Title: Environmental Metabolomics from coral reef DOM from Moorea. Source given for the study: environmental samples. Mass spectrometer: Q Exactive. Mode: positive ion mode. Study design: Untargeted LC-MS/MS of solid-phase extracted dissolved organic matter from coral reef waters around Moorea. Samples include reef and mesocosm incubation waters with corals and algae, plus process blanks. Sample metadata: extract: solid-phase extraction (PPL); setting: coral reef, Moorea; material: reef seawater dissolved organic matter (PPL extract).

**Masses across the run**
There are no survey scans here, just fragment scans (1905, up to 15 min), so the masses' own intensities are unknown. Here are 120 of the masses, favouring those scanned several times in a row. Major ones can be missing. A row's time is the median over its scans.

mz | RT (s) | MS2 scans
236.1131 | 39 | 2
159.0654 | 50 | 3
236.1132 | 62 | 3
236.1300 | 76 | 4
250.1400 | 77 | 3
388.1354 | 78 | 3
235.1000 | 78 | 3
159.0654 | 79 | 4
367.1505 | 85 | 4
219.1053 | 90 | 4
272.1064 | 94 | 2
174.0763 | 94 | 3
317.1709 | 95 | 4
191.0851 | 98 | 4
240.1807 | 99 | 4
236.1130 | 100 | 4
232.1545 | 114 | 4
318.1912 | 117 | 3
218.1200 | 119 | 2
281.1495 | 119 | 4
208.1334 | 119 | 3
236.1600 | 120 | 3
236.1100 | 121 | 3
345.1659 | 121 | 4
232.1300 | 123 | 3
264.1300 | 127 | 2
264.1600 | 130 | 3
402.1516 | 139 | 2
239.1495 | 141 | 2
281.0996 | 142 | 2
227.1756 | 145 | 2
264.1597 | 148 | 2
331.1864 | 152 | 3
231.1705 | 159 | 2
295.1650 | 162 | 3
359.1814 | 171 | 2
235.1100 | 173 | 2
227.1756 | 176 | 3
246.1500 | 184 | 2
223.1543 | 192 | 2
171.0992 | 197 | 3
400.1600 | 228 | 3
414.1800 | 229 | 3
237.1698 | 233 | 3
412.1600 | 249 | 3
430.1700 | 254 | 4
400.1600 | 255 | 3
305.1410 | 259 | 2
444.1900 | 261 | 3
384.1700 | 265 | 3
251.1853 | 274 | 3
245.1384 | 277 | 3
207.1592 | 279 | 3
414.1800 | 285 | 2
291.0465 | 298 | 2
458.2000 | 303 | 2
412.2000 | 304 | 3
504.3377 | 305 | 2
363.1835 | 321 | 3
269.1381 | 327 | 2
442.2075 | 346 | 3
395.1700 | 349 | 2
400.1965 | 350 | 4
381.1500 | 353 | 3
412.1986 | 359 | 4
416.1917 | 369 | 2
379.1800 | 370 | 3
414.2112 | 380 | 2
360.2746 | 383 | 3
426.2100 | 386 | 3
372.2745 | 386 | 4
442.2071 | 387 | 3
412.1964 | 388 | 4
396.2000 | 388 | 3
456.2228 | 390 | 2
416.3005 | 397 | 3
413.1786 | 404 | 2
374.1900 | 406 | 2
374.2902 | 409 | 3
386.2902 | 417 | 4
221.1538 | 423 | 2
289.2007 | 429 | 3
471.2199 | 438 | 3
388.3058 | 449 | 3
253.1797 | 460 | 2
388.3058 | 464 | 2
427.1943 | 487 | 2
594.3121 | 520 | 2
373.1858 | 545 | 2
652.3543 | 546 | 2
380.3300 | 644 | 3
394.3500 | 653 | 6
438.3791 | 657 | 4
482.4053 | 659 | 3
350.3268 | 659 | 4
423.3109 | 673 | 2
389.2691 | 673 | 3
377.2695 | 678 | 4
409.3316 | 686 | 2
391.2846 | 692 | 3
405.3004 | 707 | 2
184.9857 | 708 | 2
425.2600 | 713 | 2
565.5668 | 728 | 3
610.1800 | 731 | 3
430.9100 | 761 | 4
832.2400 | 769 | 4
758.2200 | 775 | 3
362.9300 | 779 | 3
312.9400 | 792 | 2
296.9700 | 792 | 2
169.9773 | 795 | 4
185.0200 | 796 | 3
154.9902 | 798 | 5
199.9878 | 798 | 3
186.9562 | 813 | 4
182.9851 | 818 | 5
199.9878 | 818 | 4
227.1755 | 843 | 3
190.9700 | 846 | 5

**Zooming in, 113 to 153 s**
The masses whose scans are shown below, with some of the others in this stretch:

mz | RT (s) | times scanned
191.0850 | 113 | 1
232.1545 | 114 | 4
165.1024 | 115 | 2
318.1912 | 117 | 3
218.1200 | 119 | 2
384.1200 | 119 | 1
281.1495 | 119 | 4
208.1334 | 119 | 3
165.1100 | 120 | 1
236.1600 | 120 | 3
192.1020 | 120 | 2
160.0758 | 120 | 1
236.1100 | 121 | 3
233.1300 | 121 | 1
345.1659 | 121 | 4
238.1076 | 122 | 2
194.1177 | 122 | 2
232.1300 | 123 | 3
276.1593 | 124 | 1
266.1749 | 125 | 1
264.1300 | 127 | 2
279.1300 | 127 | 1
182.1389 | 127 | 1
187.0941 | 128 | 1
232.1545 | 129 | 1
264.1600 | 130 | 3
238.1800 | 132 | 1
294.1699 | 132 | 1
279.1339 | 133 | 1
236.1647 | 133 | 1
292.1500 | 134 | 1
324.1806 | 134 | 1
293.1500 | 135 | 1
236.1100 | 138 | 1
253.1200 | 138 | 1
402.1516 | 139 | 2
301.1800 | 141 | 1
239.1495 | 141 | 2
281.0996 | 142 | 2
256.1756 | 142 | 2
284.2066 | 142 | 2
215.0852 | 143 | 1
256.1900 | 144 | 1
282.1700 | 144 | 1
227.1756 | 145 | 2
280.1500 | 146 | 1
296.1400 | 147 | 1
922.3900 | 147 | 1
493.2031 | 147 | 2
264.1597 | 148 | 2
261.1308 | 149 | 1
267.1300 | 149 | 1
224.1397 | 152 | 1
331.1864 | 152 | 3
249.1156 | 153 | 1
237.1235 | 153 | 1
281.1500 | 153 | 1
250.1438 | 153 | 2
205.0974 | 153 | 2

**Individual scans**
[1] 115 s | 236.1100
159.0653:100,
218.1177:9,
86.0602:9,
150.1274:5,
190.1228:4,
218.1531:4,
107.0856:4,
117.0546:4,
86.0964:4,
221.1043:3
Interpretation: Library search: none. No confident formula. Small ions: 86.0602 C4H8NO+.

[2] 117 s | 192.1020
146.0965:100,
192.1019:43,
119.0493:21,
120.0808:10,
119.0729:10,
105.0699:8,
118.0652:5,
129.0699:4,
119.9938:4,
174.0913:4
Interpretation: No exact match. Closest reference: 2-Hydroxy-N-phenylpropanamide, CC(O)C(=O)Nc1ccccc1 ([M+H]+ 166.0863), shifted by +26.0157 (+C2H2). Formula C11H13NO2, [M+H]+. The scaffold is a hypothesis.
Assigned peaks: 105.0699: C8H9+ | 118.0652: C8H8N+ | 120.0808: C8H10N+ | 129.0699: C10H9+ | 146.0965: C10H12N+ | 174.0913: C11H12NO+ | 192.1019: C11H14NO2+ precursor

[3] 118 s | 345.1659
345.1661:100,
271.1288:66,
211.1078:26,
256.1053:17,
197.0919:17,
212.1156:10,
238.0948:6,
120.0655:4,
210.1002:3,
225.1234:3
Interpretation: C15H25N2O7+; most likely C15H24N2O7 as [M+H]+. No structure assigned. Confidence 0.88.
Assigned peaks: 120.0655: C4H10NO3+ | 197.0919: C9H13N2O3+ | 211.1078: C10H15N2O3+ | 212.1156: C10H16N2O3+• | 225.1234: C11H17N2O3+ | 256.1053: C11H16N2O5+• | 271.1288: C12H19N2O5+ | 345.1661: C15H25N2O7+ precursor

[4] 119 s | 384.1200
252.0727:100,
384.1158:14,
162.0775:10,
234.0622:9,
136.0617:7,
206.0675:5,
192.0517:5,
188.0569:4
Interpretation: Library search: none. No confident formula. Small ions: 162.0775 C7H8N5+, 136.0617 C5H6N5+.

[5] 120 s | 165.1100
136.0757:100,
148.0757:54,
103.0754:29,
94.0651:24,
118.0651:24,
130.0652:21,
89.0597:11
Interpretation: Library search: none. No confident formula. Small ions: 89.0597 C4H9O2+.

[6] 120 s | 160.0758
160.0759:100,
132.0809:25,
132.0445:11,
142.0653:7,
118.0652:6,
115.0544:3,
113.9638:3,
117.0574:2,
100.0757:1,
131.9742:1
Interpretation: Composition C10H10NO+; not identified further. Confidence 1.00.
Assigned peaks: 115.0544: C9H7+ | 118.0652: C8H8N+ | 132.0445: C8H6NO+ | 132.0809: C9H10N+ | 142.0653: C10H8N+ | 160.0759: C10H10NO+ precursor

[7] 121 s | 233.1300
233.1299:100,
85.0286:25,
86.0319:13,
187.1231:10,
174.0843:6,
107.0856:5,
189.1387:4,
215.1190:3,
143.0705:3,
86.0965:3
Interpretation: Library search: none. No confident formula. Mass differences fit H2O to 215.1190. Small ions: 107.0856 C8H11+, 86.0965 C5H12N+, 85.0286 C4H5O2+.

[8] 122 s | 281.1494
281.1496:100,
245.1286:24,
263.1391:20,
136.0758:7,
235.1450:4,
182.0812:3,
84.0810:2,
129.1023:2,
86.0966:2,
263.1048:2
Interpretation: Composition C14H21N2O4+; not identified further. Confidence 1.00.
Assigned peaks: 84.0810: C5H10N+ | 86.0966: C5H12N+ | 129.1023: C6H13N2O+ | 136.0758: C8H10NO+ | 182.0812: C9H12NO3+ | 235.1450: C13H19N2O2+ | 245.1286: C14H17N2O2+ | 263.1391: C14H19N2O3+ | 281.1496: C14H21N2O4+ precursor

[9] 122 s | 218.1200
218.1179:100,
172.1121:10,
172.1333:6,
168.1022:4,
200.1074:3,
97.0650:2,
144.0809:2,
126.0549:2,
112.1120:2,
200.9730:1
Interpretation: Composition C13H16NO2+; not identified further. Confidence 0.92.
Assigned peaks: 97.0650: C6H9O+ | 126.0549: C6H8NO2+ | 144.0809: C10H10N+ | 168.1022: C9H14NO2+ | 172.1121: C12H14N+ | 200.1074: C13H14NO+ | 218.1179: C13H16NO2+ precursor

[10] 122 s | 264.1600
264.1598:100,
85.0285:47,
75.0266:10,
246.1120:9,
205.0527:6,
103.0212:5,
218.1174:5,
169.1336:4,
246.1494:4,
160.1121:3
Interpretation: Composition C15H22NO3+; not identified further. Confidence 0.91.
Assigned peaks: 85.0285: C4H5O2+ | 160.1121: C11H14N+ | 218.1174: C13H16NO2+ | 246.1494: C15H20NO2+ | 264.1598: C15H22NO3+ precursor

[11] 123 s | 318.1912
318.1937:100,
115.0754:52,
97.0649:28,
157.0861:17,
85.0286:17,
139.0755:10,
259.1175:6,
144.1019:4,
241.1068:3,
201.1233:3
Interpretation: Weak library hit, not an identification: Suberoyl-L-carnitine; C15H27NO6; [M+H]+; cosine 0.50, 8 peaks. Formula candidates: C15H28NO6+ 0.83. If C15H28NO6+: fragments: 259.1175 C12H19O6+, 241.1068 C12H17O5+, 157.0861 C8H13O3+, 144.1019 C7H14NO2+, 139.0755 C8H11O2+, 115.0754 C6H11O2+, 97.0649 C6H9O+, 85.0286 C4H5O2+. Mass differences fit C3H9N to 259.1175.

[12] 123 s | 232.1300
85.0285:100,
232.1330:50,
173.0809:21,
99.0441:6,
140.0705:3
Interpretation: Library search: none. No confident formula. Small ions: 173.0809 C8H13O4+, 99.0441 C5H7O2+, 85.0285 C4H5O2+.

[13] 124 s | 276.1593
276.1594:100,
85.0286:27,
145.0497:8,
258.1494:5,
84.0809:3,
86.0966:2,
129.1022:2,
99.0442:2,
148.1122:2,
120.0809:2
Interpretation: Composition C16H22NO3+; not identified further. Confidence 1.00.
Assigned peaks: 84.0809: C5H10N+ | 85.0286: C4H5O2+ | 86.0966: C5H12N+ | 99.0442: C5H7O2+ | 120.0809: C8H10N+ | 148.1122: C10H14N+ | 258.1494: C16H20NO2+ | 276.1594: C16H22NO3+ precursor

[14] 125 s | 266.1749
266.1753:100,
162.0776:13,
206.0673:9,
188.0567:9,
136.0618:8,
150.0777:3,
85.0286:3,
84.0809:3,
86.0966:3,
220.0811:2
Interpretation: Ion formula probably C15H24NO3+. A better scan would help confirm this.

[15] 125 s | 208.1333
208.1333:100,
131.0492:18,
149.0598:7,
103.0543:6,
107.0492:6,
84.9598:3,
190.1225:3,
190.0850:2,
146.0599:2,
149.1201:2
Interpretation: Composition C12H18NO2+; not identified further. Confidence 1.00.
Assigned peaks: 103.0543: C8H7+ | 107.0492: C7H7O+ | 131.0492: C9H7O+ | 146.0599: C9H8NO+ | 149.0598: C9H9O2+ | 190.1225: C12H16NO+ | 208.1333: C12H18NO2+ precursor

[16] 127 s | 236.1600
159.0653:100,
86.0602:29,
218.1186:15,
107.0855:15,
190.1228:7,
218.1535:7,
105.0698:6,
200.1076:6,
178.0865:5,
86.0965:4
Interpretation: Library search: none. No confident formula. Small ions: 86.0602 C4H8NO+.

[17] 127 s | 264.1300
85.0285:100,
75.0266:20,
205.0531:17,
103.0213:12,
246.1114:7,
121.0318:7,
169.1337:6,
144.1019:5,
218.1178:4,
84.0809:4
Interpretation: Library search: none. No confident formula. Small ions: 169.1337 C9H17N2O+.

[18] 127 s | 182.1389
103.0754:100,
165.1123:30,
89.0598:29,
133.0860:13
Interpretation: [M+NH4]+ of C7H16O4, probably Triethylene glycol monomethyl ether, COCCOCCOCCO. Confidence 0.80. Likely class: Organooxygen compounds.
Chance of each structure for C7H16O4 [M+NH4]+: Triethylene glycol monomethyl ether, COCCOCCOCCO: 80% | other: 20%
Assigned peaks: 89.0598: C4H9O2+ | 103.0754: C5H11O2+ (*CCOCCOC) | 133.0860: C6H13O3+ | 165.1123: C7H17O4+

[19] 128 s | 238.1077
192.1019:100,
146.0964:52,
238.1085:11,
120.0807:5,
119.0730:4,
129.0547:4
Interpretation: C12H16NO4+; most likely C12H15NO4 as [M+H]+. No structure assigned. Confidence 0.99. Likely class: Carboxylic acids and derivatives.
Assigned peaks: 120.0807: C8H10N+ | 146.0964: C10H12N+ | 192.1019: C11H14NO2+ | 238.1085: C12H16NO4+ precursor

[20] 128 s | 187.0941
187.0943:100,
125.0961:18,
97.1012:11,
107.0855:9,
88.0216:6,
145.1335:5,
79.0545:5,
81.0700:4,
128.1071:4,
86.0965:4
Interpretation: Appears at about the same time as scan 18, and together they fit one molecule, C7H16O4, as [M+NH4]+ there and [M+Na]+ here. From this scan alone: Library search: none. No confident formula.

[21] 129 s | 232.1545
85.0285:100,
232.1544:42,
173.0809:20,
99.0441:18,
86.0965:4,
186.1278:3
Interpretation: Level 3: CAR 4:0 | C11H21NO4 | [M+H]+. Branching and the place of the chain on the backbone are not determined.
Assigned peaks: 85.0285: C4H5O2+ | 99.0441: C5H7O2+ | 173.0809: C8H13O4+ | 232.1544: C11H22NO4+ precursor

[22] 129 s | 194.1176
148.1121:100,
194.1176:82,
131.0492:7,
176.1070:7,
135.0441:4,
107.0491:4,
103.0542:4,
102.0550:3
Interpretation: C11H16NO2+; most likely C11H15NO2 as [M+H]+. No structure assigned. Confidence 0.99.
Chance of each structure for C11H15NO2 [M+H]+: N,N-Dimethyl-phenylalanine, CN(C)C(Cc1ccccc1)C(=O)O: 35% | other: 65%
Assigned peaks: 131.0492: C9H7O+ | 135.0441: C8H7O2+ | 148.1121: C10H14N+ | 176.1070: C11H14NO+ | 194.1176: C11H16NO2+ precursor

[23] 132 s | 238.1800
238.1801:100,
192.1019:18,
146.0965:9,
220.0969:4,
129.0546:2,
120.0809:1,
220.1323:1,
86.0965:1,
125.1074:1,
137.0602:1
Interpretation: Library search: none. No confident formula. Small ions: 137.0602 C8H9O2+, 120.0809 C8H10N+, 86.0965 C5H12N+.

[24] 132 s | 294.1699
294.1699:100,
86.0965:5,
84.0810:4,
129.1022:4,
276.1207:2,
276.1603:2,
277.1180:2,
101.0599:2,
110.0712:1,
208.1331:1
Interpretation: Composition C16H24NO4+; not identified further. Confidence 0.99.
Assigned peaks: 84.0810: C5H10N+ | 86.0965: C5H12N+ | 101.0599: C5H9O2+ | 208.1331: C12H18NO2+ | 276.1603: C16H22NO3+ | 294.1699: C16H24NO4+ precursor

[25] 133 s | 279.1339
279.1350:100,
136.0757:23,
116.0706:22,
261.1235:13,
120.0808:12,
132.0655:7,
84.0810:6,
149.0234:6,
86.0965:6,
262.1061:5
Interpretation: Composition C14H19N2O4+; not identified further. Confidence 0.99.
Assigned peaks: 84.0810: C5H10N+ | 86.0965: C5H12N+ | 116.0706: C5H10NO2+ | 120.0808: C8H10N+ | 132.0655: C5H10NO3+ | 136.0757: C8H10NO+ | 149.0234: C8H5O3+ | 261.1235: C14H17N2O3+ | 279.1350: C14H19N2O4+ precursor

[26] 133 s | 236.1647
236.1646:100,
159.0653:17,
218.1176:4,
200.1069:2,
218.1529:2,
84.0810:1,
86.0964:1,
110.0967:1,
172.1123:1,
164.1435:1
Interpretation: Ion formula probably C14H22NO2+. A better scan would help confirm this.

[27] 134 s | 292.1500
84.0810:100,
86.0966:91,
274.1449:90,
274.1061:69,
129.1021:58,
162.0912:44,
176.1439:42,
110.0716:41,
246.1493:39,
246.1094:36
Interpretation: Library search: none. No confident formula. Small ions: 129.1021 C6H13N2O+, 110.0716 C5H8N3+, 86.0966 C5H12N+, 84.0810 C5H10N+. Commonly read as 110.0716 (histidine immonium), 86.0966 (leucine or isoleucine immonium), 84.0810 (lysine or pipecolate immonium), though other structures fit.

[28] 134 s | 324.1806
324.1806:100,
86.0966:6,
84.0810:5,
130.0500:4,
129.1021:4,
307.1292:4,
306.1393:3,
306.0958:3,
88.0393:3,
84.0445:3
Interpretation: Composition C17H26NO5+; not identified further. Confidence 0.90.
Assigned peaks: 84.0445: C4H6NO+ | 84.0810: C5H10N+ | 86.0966: C5H12N+ | 88.0393: C3H6NO2+ | 130.0500: C5H8NO3+ | 324.1806: C17H26NO5+ precursor

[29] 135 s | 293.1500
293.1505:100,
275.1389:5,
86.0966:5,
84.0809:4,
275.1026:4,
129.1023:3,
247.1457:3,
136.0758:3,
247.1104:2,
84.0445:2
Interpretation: Ion formula probably C15H21N2O4+. Confidence 0.57.
Assigned peaks: 84.0445: C4H6NO+ | 84.0809: C5H10N+ | 86.0966: C5H12N+ | 129.1023: C6H13N2O+ | 136.0758: C8H10NO+ | 275.1389: C15H19N2O3+ | 293.1505: C15H21N2O4+ precursor

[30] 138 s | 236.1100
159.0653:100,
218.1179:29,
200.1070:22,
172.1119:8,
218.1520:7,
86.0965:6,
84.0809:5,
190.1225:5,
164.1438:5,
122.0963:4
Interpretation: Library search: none. No confident formula. Small ions: 172.1119 C12H14N+, 164.1438 C11H18N+, 86.0965 C5H12N+, 84.0809 C5H10N+.

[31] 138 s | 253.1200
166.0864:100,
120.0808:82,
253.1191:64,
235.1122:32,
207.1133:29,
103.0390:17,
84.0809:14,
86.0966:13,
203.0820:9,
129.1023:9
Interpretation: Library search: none. No confident formula. Small ions: 166.0864 C9H12NO2+, 129.1023 C6H13N2O+, 120.0808 C8H10N+, 103.0390 C4H7O3+, 86.0966 C5H12N+, 84.0809 C5H10N+. Commonly read as 120.0808 (phenylalanine immonium), though other structures fit.

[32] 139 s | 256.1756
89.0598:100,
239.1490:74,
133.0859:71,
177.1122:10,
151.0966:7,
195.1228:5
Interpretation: C10H22O6, seen as [M+NH4]+; assigned to pentaethylene glycol, OCCOCCOCCOCCOCCO. Confidence 0.91. Likely class: Organooxygen compounds.
Chance of each structure for C10H22O6 [M+NH4]+: pentaethylene glycol, OCCOCCOCCOCCOCCO: 91% | other: 9%
Assigned peaks: 89.0598: C4H9O2+ (*CCOCCO) | 133.0859: C6H13O3+ (*CCOCCOCCO) | 151.0966: C6H15O4+ (*OCCOCCOCCO) | 177.1122: C8H17O4+ (*CCOCCOCCOCCO) | 195.1228: C8H19O5+ (*OCCOCCOCCOCCO) | 239.1490: C10H23O6+

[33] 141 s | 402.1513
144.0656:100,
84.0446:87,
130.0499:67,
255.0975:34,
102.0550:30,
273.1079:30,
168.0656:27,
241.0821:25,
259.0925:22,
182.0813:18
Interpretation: Composition C16H24N3O9+; not identified further. Confidence 0.97. Likely class: Carboxylic acids and derivatives.
Assigned peaks: 84.0446: C4H6NO+ | 102.0550: C4H8NO2+ | 130.0499: C5H8NO3+ | 144.0656: C6H10NO3+ | 168.0656: C8H10NO3+ | 182.0813: C9H12NO3+ | 241.0821: C10H13N2O5+ | 255.0975: C11H15N2O5+ | 259.0925: C10H15N2O6+ | 273.1079: C11H17N2O6+

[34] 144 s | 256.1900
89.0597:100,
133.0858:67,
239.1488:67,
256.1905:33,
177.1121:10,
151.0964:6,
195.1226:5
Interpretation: Composition C14H26NO3+; not identified further. Confidence 0.97.

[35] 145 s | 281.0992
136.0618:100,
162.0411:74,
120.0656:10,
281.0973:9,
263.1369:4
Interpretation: [M+H]+ of C10H12N6O4; best candidate, uncertain: 3-hydroxy-2-(7H-purin-6-ylcarbamoylamino)butanoic acid, CC(O)C(NC(=O)Nc1ncnc2nc[nH]c12)C(=O)O. Confidence 0.66.
Chance of each structure for C10H12N6O4 [M+H]+: 3-hydroxy-2-(7H-purin-6-ylcarbamoylamino)butanoic acid, CC(O)C(NC(=O)Nc1ncnc2nc[nH]c12)C(=O)O: 66% | other: 34%
Assigned peaks: 120.0656: C4H10NO3+ | 136.0618: C5H6N5+ | 162.0411: C6H4N5O+ | 281.0973: C10H13N6O4+ precursor

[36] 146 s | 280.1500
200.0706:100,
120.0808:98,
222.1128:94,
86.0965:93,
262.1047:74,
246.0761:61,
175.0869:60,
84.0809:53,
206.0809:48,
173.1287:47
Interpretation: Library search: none. No confident formula. Small ions: 173.1287 C8H17N2O2+, 86.0965 C5H12N+, 84.0809 C5H10N+. Commonly read as 86.0965 (leucine or isoleucine immonium), 84.0809 (lysine or pipecolate immonium), though other structures fit.

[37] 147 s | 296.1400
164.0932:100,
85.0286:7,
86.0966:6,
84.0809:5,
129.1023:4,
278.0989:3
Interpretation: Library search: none. No confident formula. Small ions: 164.0932 C7H10N5+, 86.0966 C5H12N+, 85.0286 C4H5O2+, 84.0809 C5H10N+.

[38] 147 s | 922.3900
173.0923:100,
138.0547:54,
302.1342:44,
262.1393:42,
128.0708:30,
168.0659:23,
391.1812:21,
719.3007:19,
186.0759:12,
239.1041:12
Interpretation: (NAG)(anNAM)-AemA, CC(=O)NC1C(OC2C3COC(O3)C(NC(C)=O)C2OC(C)C(=O)NC(C)C(=O)NC(CCC(=O)NC(CCCC(N)C(=O)O)C(=O)NC(C)C(=O)O)C(=O)O)OC(CO)C(O)C1O or a close isomer (C37H59N7O20, [M+H]+). Confidence 0.91. Likely class: Carboxylic acids and derivatives.
Chance of each structure for C37H59N7O20 [M+H]+: (NAG)(anNAM)-AemA, CC(=O)NC1C(OC2C3COC(O3)C(NC(C)=O)C2OC(C)C(=O)NC(C)C(=O)NC(CCC(=O)NC(CCCC(N)C(=O)O)C(=O)NC(C)C(=O)O)C(=O)O)OC(CO)C(O)C1O: 24% | CC(=O)NC1C(OC2C3COC(O3)C(NC(C)=O)C2OC(C)C(=O)NC(C)C(=O)NC(CCC(=O)O)C(=O)NC(CCCC(N)C(=O)O)C(=O)NC(C)C(=O)O)OC(CO)C(O)C1O: 4% | other: 72%
Assigned peaks: 128.0708: C6H10NO2+ | 138.0547: C7H8NO2+ | 168.0659: C8H10NO3+ | 173.0923: C7H13N2O3+ | 186.0759: C8H12NO4+ | 239.1041: C12H11N6+ | 262.1393: C10H20N3O5+ | 302.1342: C12H20N3O6+

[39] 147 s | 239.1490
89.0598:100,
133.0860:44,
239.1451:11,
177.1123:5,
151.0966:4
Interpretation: Elutes with scan 32, and together they fit one molecule, C10H22O6, as [M+NH4]+ there and [M+H]+ here. The ion is then C10H23O6+.
Assigned peaks: 89.0598: C4H9O2+ | 133.0860: C6H13O3+ | 177.1123: C8H17O4+

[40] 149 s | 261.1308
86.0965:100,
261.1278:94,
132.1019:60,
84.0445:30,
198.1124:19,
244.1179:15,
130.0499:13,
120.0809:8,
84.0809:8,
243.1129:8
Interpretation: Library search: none. No confident formula. Small ions: 132.1019 C6H14NO2+, 120.0809 C8H10N+, 86.0965 C5H12N+, 84.0809 C5H10N+, 84.0445 C4H6NO+. Commonly read as 86.0965 (leucine or isoleucine immonium), 84.0445 (glutamate or glutamine fragment), though other structures fit.

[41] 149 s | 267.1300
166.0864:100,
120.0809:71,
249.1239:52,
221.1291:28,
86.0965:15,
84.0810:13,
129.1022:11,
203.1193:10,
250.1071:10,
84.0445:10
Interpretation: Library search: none. No confident formula. Small ions: 129.1022 C6H13N2O+, 86.0965 C5H12N+, 84.0810 C5H10N+, 84.0445 C4H6NO+. Commonly read as 86.0965 (leucine or isoleucine immonium), though other structures fit.

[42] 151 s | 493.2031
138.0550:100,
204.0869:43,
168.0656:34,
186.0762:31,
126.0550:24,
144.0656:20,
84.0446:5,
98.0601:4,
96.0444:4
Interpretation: Composition C20H33N2O12+; not identified further. Confidence 1.00. Likely class: Organooxygen compounds.
Assigned peaks: 84.0446: C4H6NO+ | 96.0444: C5H6NO+ | 98.0601: C5H8NO+ | 126.0550: C6H8NO2+ | 138.0550: C7H8NO2+ | 144.0656: C6H10NO3+ | 168.0656: C8H10NO3+ | 186.0762: C8H12NO4+ | 204.0869: C8H14NO5+

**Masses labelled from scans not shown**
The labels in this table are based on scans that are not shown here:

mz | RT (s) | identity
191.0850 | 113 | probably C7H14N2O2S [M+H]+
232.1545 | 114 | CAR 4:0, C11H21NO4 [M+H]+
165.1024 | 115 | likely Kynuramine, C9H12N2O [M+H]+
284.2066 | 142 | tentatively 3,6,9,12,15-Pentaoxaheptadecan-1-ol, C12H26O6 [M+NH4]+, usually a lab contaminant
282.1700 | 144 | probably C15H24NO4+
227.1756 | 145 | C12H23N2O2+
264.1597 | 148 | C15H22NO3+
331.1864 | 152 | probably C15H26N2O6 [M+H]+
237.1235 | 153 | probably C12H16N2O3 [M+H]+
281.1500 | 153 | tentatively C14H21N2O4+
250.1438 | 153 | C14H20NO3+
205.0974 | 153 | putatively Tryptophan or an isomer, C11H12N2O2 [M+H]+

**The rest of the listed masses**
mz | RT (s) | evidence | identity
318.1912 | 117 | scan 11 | unlabelled
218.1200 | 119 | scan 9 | C13H16NO2+
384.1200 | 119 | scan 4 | unlabelled
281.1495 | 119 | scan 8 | C14H21N2O4+
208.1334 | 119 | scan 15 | C12H18NO2+
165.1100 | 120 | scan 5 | unlabelled
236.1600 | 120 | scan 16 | unlabelled
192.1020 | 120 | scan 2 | probably C11H13NO2 [M+H]+
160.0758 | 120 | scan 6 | C10H10NO+
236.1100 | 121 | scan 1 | unlabelled
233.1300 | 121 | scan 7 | unlabelled
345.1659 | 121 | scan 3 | probably C15H24N2O7 [M+H]+
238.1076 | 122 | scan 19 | probably C12H15NO4 [M+H]+
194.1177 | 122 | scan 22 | probably C11H15NO2 [M+H]+
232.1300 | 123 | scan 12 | unlabelled
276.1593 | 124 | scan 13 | C16H22NO3+
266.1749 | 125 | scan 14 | tentatively C15H24NO3+
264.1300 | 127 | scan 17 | unlabelled
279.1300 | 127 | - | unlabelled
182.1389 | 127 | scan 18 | likely Triethylene glycol monomethyl ether, C7H16O4 [M+NH4]+, usually a lab contaminant
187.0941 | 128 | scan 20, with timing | probably [M+Na]+ of the molecule that gives 182.1389 (likely Triethylene glycol monomethyl ether), usually a lab contaminant
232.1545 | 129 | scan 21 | CAR 4:0, C11H21NO4 [M+H]+
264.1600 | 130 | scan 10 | C15H22NO3+
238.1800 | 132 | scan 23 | unlabelled
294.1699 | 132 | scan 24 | C16H24NO4+
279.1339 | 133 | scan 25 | C14H19N2O4+
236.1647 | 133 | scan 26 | tentatively C14H22NO2+
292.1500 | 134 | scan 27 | unlabelled
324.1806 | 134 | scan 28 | C17H26NO5+
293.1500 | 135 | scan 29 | tentatively C15H21N2O4+
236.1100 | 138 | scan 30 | unlabelled
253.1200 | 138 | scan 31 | unlabelled
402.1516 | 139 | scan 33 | C16H24N3O9+
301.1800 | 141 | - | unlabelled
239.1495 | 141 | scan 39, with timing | probably [M+H]+ of the molecule that gives 256.1756 (pentaethylene glycol), usually a lab contaminant
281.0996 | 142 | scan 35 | tentatively 3-hydroxy-2-(7H-purin-6-ylcarbamoylamino)butanoic acid, C10H12N6O4 [M+H]+
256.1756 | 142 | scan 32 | pentaethylene glycol, C10H22O6 [M+NH4]+, usually a lab contaminant
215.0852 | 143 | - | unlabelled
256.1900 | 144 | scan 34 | C14H26NO3+
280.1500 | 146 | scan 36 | unlabelled
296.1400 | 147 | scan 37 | unlabelled
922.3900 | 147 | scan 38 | (NAG)(anNAM)-AemA or an isomer, C37H59N7O20 [M+H]+
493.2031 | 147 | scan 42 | C20H33N2O12+
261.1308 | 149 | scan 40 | unlabelled
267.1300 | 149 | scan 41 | unlabelled
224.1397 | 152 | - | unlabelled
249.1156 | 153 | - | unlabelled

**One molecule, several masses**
- At 127 s, 2 masses probably come from one molecule, likely Triethylene glycol monomethyl ether (C7H16O4), usually a lab contaminant: 182.1389 [M+NH4]+ and 187.0941 [M+Na]+.
- At 142 s, 2 masses probably come from one molecule, pentaethylene glycol (C10H22O6), usually a lab contaminant: 256.1756 [M+NH4]+ and 239.1495 [M+H]+.